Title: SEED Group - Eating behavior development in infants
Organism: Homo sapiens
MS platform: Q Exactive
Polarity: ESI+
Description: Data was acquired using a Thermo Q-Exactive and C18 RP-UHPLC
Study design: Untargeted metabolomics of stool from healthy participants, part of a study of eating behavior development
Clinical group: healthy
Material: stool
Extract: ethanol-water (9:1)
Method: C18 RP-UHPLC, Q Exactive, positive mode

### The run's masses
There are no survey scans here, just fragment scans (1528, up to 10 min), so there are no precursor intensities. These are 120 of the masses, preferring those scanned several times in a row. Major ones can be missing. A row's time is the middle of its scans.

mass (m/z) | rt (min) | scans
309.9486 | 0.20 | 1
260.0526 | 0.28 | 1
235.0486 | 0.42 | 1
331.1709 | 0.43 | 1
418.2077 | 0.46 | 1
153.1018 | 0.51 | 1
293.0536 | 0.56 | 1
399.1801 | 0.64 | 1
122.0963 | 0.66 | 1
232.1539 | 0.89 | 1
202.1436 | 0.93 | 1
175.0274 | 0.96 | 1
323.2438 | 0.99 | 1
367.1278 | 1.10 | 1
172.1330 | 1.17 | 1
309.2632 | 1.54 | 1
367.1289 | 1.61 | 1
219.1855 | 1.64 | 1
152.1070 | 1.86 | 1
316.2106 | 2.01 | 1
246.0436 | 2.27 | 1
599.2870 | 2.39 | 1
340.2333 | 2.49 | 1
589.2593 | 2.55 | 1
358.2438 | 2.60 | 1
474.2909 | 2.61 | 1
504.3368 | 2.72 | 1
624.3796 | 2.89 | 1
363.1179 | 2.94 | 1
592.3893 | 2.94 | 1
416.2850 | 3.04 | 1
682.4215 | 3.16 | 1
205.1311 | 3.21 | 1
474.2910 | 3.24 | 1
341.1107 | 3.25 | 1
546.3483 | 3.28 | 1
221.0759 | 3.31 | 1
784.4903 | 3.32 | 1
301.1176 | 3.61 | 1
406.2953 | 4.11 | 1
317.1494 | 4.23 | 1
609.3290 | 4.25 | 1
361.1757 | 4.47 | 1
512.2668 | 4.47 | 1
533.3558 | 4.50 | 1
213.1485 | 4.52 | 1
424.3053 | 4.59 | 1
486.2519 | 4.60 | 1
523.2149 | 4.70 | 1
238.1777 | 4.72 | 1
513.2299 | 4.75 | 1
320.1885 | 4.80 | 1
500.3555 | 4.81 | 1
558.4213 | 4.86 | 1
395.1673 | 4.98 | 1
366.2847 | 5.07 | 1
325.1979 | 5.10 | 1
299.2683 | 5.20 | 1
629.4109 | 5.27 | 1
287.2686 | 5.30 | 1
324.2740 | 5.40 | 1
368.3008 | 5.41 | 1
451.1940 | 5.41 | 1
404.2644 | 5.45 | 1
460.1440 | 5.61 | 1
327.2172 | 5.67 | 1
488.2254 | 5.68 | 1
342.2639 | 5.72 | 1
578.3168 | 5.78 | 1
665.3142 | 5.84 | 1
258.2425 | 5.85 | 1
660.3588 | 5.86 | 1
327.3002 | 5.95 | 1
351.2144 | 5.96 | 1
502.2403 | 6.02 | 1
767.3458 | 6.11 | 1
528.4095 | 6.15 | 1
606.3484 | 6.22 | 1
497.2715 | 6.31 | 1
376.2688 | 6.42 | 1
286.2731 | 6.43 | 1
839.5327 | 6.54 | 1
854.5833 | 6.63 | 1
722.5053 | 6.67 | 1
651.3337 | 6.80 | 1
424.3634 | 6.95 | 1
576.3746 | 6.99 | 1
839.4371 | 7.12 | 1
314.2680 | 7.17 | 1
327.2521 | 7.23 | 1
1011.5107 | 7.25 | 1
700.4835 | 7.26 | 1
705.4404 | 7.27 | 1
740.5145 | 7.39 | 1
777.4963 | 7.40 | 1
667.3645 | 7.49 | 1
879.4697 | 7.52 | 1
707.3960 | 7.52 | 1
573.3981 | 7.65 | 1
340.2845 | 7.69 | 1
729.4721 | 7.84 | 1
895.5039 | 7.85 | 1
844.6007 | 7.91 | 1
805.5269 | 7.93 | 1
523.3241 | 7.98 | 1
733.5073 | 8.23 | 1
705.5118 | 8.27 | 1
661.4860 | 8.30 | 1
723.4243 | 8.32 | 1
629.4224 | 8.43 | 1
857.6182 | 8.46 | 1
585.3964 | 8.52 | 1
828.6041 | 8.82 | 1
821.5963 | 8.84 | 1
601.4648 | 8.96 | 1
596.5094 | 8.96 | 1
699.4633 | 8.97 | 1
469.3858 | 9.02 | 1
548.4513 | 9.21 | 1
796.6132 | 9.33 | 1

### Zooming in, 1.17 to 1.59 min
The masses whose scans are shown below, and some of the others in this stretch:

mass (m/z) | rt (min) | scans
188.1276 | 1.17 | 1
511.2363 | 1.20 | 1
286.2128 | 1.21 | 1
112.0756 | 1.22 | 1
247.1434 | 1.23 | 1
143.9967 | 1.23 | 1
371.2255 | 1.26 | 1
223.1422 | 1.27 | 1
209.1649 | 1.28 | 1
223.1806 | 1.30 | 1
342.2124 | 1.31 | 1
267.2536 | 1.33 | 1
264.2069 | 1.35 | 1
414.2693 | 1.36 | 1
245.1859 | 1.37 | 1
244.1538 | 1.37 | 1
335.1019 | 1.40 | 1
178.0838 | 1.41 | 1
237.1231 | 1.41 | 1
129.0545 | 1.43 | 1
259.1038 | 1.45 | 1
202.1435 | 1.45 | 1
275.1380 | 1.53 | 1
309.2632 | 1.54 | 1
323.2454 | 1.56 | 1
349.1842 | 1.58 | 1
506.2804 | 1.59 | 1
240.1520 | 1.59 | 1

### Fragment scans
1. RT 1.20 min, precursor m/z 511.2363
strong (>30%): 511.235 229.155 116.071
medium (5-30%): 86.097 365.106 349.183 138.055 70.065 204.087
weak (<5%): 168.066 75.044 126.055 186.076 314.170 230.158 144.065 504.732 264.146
Losses from the precursor: C6H10O5 to 349.183. Fragments with one fitting formula: 168.066 C8H10NO3+, 138.055 C7H8NO2+, 116.071 C5H10NO2+, 86.097 C5H12N+, 70.065 C4H8N+. Often a marker: 86.097 (leucine or isoleucine immonium); isomers are possible. No formula scored well. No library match.

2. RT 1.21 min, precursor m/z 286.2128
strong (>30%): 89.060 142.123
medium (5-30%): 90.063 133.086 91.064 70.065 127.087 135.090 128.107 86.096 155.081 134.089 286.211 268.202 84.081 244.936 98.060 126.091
Losses from the precursor: H2O to 268.202. Tentative formulas, best first: C14H28N3O3+, score 0.59. Top candidate: [M+H]+ of C14H27N3O3. If C14H28N3O3+: fragment formulas: 268.202 C14H26N3O2+, 155.081 C7H11N2O2+, 142.123 C8H16NO+, 128.107 C7H14NO+, 127.087 C6H11N2O+, 126.091 C7H12NO+, 98.060 C5H8NO+, 86.096 C5H12N+, 84.081 C5H10N+, 70.065 C4H8N+. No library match.

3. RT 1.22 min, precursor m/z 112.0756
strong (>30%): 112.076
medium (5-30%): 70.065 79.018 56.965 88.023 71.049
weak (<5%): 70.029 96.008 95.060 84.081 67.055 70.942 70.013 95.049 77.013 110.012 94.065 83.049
The ion is C6H10NO+.

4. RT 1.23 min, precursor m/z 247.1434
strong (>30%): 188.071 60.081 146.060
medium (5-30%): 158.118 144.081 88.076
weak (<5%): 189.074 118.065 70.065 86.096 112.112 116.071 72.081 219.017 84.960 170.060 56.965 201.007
Putatively Hypaphorine (C14H18N2O2, [M+H]+): C[N+](C)(C)C(Cc1c[nH]c2ccccc12)C(=O)[O-].
Fragment ions: 188.071: C11H10NO2+ (C3H9N lost); 170.060: C11H8NO+; 146.060: C9H8NO+ (C5H11NO lost); 144.081: C10H10N+ (C4H9NO2 lost); 118.065: C8H8N+ (piece *c1c[nH]c2ccccc12); 60.081: C3H10N+ protonated trimethylamine

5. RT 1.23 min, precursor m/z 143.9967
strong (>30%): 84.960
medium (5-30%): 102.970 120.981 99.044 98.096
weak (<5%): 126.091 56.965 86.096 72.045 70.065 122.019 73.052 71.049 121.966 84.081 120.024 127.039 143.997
Likely inorganic or metal-containing ion. Confidence 0.80.

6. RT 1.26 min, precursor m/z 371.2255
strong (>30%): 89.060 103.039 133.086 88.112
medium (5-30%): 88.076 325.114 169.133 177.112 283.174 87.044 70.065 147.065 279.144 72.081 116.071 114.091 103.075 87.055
Fragments with one fitting formula: 169.133 C9H17N2O+, 116.071 C5H10NO2+, 114.091 C6H12NO+, 103.075 C5H11O2+, 103.039 C4H7O3+, 89.060 C4H9O2+, 88.112 C5H14N+, 88.076 C4H10NO+, 87.055 C3H7N2O+, 87.044 C4H7O2+, 72.081 C4H10N+, 70.065 C4H8N+. Often a marker: 89.060 (polyethylene glycol unit); isomers are possible. No formula scored well. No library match.

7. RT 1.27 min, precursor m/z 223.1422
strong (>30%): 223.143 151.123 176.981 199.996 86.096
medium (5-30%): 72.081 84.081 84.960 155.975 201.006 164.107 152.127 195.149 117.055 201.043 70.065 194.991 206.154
Best ion formula, uncertain: C10H20N2NaO2+. Another ion of the same compound would help confirm this. Confidence 0.77.
Fragment ions: 223.143: precursor; 164.107: C10H14NO+; 151.123: C9H15N2+; 86.096: C5H12N+ (C5H8NNaO2 lost); 84.081: C5H10N+ (C5H10NNaO2 lost); 72.081: C4H10N+ (C6H10NNaO2 lost); 70.065: C4H8N+ (C6H12NNaO2 lost)

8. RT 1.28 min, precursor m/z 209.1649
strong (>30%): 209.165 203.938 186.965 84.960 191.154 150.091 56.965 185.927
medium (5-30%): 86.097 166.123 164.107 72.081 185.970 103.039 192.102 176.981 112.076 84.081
Best ion formula, uncertain: C12H21N2O+. This scan alone may not settle the call.

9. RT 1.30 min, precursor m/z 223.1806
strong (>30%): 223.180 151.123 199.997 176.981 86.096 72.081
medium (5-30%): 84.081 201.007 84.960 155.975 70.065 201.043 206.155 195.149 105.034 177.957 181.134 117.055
Best ion formula, uncertain: C13H23N2O+. This spectrum alone may not be enough to confirm it. Confidence 0.53.
Fragment ions: 223.180: precursor; 206.155: C13H20NO+ (NH3 lost); 195.149: C11H19N2O+ (C2H4 lost); 181.134: C10H17N2O+ (C3H6 lost); 151.123: C9H15N2+ (C4H8O lost); 105.034: C7H5O+; 86.096: C5H12N+ (C8H11NO lost); 84.081: C5H10N+ (C8H13NO lost); 72.081: C4H10N+ (C9H13NO lost); 70.065: C4H8N+ (C9H15NO lost)

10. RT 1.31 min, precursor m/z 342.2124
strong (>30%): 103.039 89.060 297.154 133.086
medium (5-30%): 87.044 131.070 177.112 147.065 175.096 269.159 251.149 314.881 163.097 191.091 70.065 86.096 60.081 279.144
Tentatively CCOC(=O)COCCOCCOCCOCCOCCO or a related isomer (C14H28O8, [M+NH4]+). Confidence 0.51.
Chance of each structure for C14H28O8 [M+NH4]+: CCOC(=O)COCCOCCOCCOCCOCCO 0.42; not listed 0.58
Fragment ions: 297.154: C12H25O8+ (C2H7N lost); 279.144: C12H23O7+; 269.159: C11H25O7+ (C3H7NO lost); 251.149: C11H23O6+ (C3H9NO2 lost); 177.112: C8H17O4+ (C6H15NO4 lost); 175.096: C8H15O4+; 163.097: C7H15O4+ (C7H17NO4 lost); 147.065: C6H11O4+; 131.070: C6H11O3+; 103.039: C4H7O3+; 89.060: C4H9O2+; 87.044: C4H7O2+

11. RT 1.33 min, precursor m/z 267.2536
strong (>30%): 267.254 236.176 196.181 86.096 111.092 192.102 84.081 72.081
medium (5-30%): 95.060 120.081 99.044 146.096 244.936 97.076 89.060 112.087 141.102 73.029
Fragments with one fitting formula: 112.087 C5H10N3+, 111.092 C6H11N2+, 97.076 C5H9N2+, 95.060 C5H7N2+, 86.096 C5H12N+, 84.081 C5H10N+, 72.081 C4H10N+. Often a marker: 86.096 (leucine or isoleucine immonium), 84.081 (lysine or pipecolate immonium); isomers are possible. No formula scored well. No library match.

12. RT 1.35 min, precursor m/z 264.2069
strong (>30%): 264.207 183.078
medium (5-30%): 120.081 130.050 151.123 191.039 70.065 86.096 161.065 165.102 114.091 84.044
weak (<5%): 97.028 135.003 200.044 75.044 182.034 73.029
Fragments with one fitting formula: 165.102 C9H13N2O+, 151.123 C9H15N2+, 120.081 C8H10N+, 114.091 C6H12NO+, 86.096 C5H12N+, 84.044 C4H6NO+, 70.065 C4H8N+. Often a marker: 120.081 (phenylalanine immonium), 86.096 (leucine or isoleucine immonium), 70.065 (proline immonium); isomers are possible. No formula scored well. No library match.

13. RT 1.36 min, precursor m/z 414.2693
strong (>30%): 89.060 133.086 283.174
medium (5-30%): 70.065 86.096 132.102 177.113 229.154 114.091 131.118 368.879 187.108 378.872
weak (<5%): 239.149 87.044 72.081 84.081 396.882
Best ion formula, uncertain: C18H40NO9+. This spectrum alone may not be enough to confirm it. Confidence 0.55.
Fragment ions: 283.174: C12H27O7+ (C6H13NO2 lost); 239.149: C10H23O6+ (C8H17NO3 lost); 177.113: C8H17O4+; 89.060: C4H9O2+

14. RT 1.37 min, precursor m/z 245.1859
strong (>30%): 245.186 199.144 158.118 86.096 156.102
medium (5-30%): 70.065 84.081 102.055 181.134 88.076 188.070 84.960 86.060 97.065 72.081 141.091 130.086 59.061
The ion is C12H25N2O3+. Confidence 0.99.
Fragment ions: 245.186: precursor; 199.144: C10H19N2O2+ (C2H6O lost); 181.134: C10H17N2O+; 158.118: C8H16NO2+ (C4H9NO lost); 156.102: C8H14NO2+ (C4H11NO lost); 141.091: C8H13O2+ (C4H12N2O lost); 130.086: C6H12NO2+ (C6H13NO lost); 102.055: C4H8NO2+ (C8H17NO lost); 97.065: C6H9O+ (C6H16N2O2 lost); 88.076: C4H10NO+ (C8H15NO2 lost); 86.096: C5H12N+ (C7H13NO3 lost); 86.060: C4H8NO+ (C8H17NO2 lost); 84.081: C5H10N+ (C7H15NO3 lost); 72.081: C4H10N+ (C8H15NO3 lost); 70.065: C4H8N+ (C8H17NO3 lost); 59.061: C2H7N2+ (C10H18O3 lost)

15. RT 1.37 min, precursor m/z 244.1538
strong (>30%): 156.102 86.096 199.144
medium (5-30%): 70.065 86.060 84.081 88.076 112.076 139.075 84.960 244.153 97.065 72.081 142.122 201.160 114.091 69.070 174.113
The ion is C12H22NO4+. Confidence 0.99.
Fragment ions: 244.153: precursor; 174.113: C8H16NO3+ (C4H6O lost); 156.102: C8H14NO2+ (C4H8O2 lost); 142.122: C8H16NO+ (C4H6O3 lost); 139.075: C8H11O2+ (C4H11NO2 lost); 114.091: C6H12NO+ (C6H10O3 lost); 112.076: C6H10NO+ (C6H12O3 lost); 97.065: C6H9O+ (C6H13NO3 lost); 88.076: C4H10NO+ (C8H12O3 lost); 86.096: C5H12N+ (C7H10O4 lost); 86.060: C4H8NO+ (C8H14O3 lost); 84.081: C5H10N+ (C7H12O4 lost); 72.081: C4H10N+ (C8H12O4 lost); 70.065: C4H8N+ (C8H14O4 lost); 69.070: C5H9+ (C7H13NO4 lost)

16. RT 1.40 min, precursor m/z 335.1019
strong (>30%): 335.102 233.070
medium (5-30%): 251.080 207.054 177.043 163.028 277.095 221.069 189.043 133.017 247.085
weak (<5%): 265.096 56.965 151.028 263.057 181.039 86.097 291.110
Likely metal adduct ion. Confidence 0.61.

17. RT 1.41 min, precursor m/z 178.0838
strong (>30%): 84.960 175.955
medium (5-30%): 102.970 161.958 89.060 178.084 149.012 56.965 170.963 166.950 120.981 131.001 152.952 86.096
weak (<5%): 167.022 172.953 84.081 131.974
The ion is C8H13NNaO2+. Another ion of the same compound would help confirm this. Much of the strong signal is not assigned to this ion.

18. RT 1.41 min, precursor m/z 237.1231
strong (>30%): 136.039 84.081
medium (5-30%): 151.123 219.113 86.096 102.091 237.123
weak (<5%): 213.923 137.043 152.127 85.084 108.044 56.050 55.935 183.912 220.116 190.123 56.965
Ion C12H17N2O3+, likely [M+H]+ of C12H16N2O3; structure open. Confidence 0.97.
Fragment ions: 237.123: precursor; 219.113: C12H15N2O2+ (H2O lost); 151.123: C9H15N2+ (C3H2O3 lost); 136.039: C7H6NO2+ (C5H11NO lost); 102.091: C5H12NO+ (C7H5NO2 lost); 86.096: C5H12N+ (C7H5NO3 lost); 84.081: C5H10N+ (C7H7NO3 lost)

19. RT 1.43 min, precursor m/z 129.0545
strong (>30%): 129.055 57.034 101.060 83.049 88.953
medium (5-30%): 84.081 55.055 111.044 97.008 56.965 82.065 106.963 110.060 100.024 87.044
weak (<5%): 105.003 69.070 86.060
Losses from the precursor: H2O to 111.044, CO to 101.060, CH2O2 to 83.049, C2H2O3 to 55.055. Fragments with one fitting formula: 111.044 C6H7O2+, 101.060 C5H9O2+, 87.044 C4H7O2+, 83.049 C5H7O+, 69.070 C5H9+, 57.034 C3H5O+, 55.055 C4H7+. No formula scored well. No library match.

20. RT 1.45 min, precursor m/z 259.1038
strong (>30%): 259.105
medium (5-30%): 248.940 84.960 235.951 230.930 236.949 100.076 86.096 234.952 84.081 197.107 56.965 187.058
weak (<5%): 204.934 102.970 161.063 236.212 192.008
The ion is C9H15N4O5+. This scan alone may not settle the call.

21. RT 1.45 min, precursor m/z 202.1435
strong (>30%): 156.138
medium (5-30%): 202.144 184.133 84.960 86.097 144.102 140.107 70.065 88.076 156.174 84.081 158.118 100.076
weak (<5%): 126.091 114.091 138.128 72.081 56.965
Ion C10H20NO3+, likely [M+H]+ of C10H19NO3; structure open. Confidence 0.96.
Fragment ions: 202.144: precursor; 184.133: C10H18NO2+ (H2O lost); 158.118: C8H16NO2+ (C2H4O lost); 156.138: C9H18NO+ (CH2O2 lost); 144.102: C7H14NO2+ (C3H6O lost); 140.107: C8H14NO+ (C2H6O2 lost); 126.091: C7H12NO+ (C3H8O2 lost); 114.091: C6H12NO+ (C4H8O2 lost); 100.076: C5H10NO+ (C5H10O2 lost); 88.076: C4H10NO+ (C6H10O2 lost); 86.097: C5H12N+ (C5H8O3 lost); 84.081: C5H10N+ (C5H10O3 lost); 70.065: C4H8N+ (C6H12O3 lost)

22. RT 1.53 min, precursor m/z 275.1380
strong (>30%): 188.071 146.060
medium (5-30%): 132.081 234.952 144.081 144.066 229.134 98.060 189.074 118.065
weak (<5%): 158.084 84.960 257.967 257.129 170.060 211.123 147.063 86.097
Tentatively 3-(1H-indol-3-yl)-2-(2-methylpropanamido)propanoic acid, CC(C)C(=O)NC(Cc1c[nH]c2ccccc12)C(=O)O or a related isomer (C15H18N2O3, [M+H]+). Confidence 0.52.
Fragment ions: 229.134: C14H17N2O+ (CH2O2 lost); 188.071: C11H10NO2+ (C4H9NO lost); 146.060: C9H8NO+ (C6H11NO2 lost); 144.081: C10H10N+ (C5H9NO3 lost); 144.066: C6H10NO3+ (C9H9N lost); 132.081: C9H10N+ (C6H9NO3 lost); 118.065: C8H8N+ (C7H11NO3 lost); 98.060: C5H8NO+ (C10H11NO2 lost)

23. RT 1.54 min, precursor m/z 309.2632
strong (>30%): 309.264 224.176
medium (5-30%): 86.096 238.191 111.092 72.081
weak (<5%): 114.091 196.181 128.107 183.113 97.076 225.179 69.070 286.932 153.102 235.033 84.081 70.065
Fragments with one fitting formula: 153.102 C8H13N2O+, 128.107 C7H14NO+, 114.091 C6H12NO+, 111.092 C6H11N2+, 97.076 C5H9N2+, 86.096 C5H12N+, 84.081 C5H10N+, 72.081 C4H10N+, 69.070 C5H9+. Often a marker: 86.096 (leucine or isoleucine immonium); isomers are possible. No formula scored well. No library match.

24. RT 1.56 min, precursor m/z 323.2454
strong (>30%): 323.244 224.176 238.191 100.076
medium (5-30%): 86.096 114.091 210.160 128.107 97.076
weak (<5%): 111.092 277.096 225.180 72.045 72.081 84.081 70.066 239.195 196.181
Fragments with one fitting formula: 128.107 C7H14NO+, 114.091 C6H12NO+, 111.092 C6H11N2+, 100.076 C5H10NO+, 97.076 C5H9N2+, 86.096 C5H12N+, 72.045 C3H6NO+. Often a marker: 86.096 (leucine or isoleucine immonium); isomers are possible. No formula scored well. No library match.

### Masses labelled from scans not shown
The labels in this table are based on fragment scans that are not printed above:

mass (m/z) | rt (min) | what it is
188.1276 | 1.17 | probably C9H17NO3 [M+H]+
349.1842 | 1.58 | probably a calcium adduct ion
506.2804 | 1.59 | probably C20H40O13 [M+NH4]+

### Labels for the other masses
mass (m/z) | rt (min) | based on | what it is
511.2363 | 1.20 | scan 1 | not assigned
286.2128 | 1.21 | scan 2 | not assigned
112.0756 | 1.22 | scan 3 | probably C6H10NO+
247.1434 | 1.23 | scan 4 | putatively Hypaphorine, C14H18N2O2 [M+H]+
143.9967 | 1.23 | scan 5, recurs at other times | probably an inorganic or metal-containing ion (perhaps background, or a peak's tail)
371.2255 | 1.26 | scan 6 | not assigned
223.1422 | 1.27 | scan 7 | tentatively C10H20N2NaO2+
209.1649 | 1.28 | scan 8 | tentatively C12H21N2O+
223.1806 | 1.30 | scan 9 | tentatively C13H23N2O+
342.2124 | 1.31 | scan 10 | tentatively CCOC(=O)COCCOCCOCCOCCOCCO or an isomer, C14H28O8 [M+NH4]+, usually a lab contaminant
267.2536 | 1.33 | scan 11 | not assigned
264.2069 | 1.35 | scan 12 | not assigned
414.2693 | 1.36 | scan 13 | tentatively C18H40NO9+
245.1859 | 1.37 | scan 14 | C12H25N2O3+
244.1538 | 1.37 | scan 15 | C12H22NO4+
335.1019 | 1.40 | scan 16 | probably a metal adduct ion
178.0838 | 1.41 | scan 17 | probably C8H13NNaO2+ (the spectrum may be mixed)
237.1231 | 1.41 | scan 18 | probably C12H16N2O3 [M+H]+
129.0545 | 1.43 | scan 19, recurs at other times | not assigned (perhaps background, or a peak's tail)
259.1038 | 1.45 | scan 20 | probably C9H15N4O5+
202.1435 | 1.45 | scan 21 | probably C10H19NO3 [M+H]+
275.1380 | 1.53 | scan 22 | tentatively 3-(1H-indol-3-yl)-2-(2-methylpropanamido)propanoic acid or an isomer, C15H18N2O3 [M+H]+
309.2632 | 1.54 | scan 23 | not assigned
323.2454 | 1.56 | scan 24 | not assigned
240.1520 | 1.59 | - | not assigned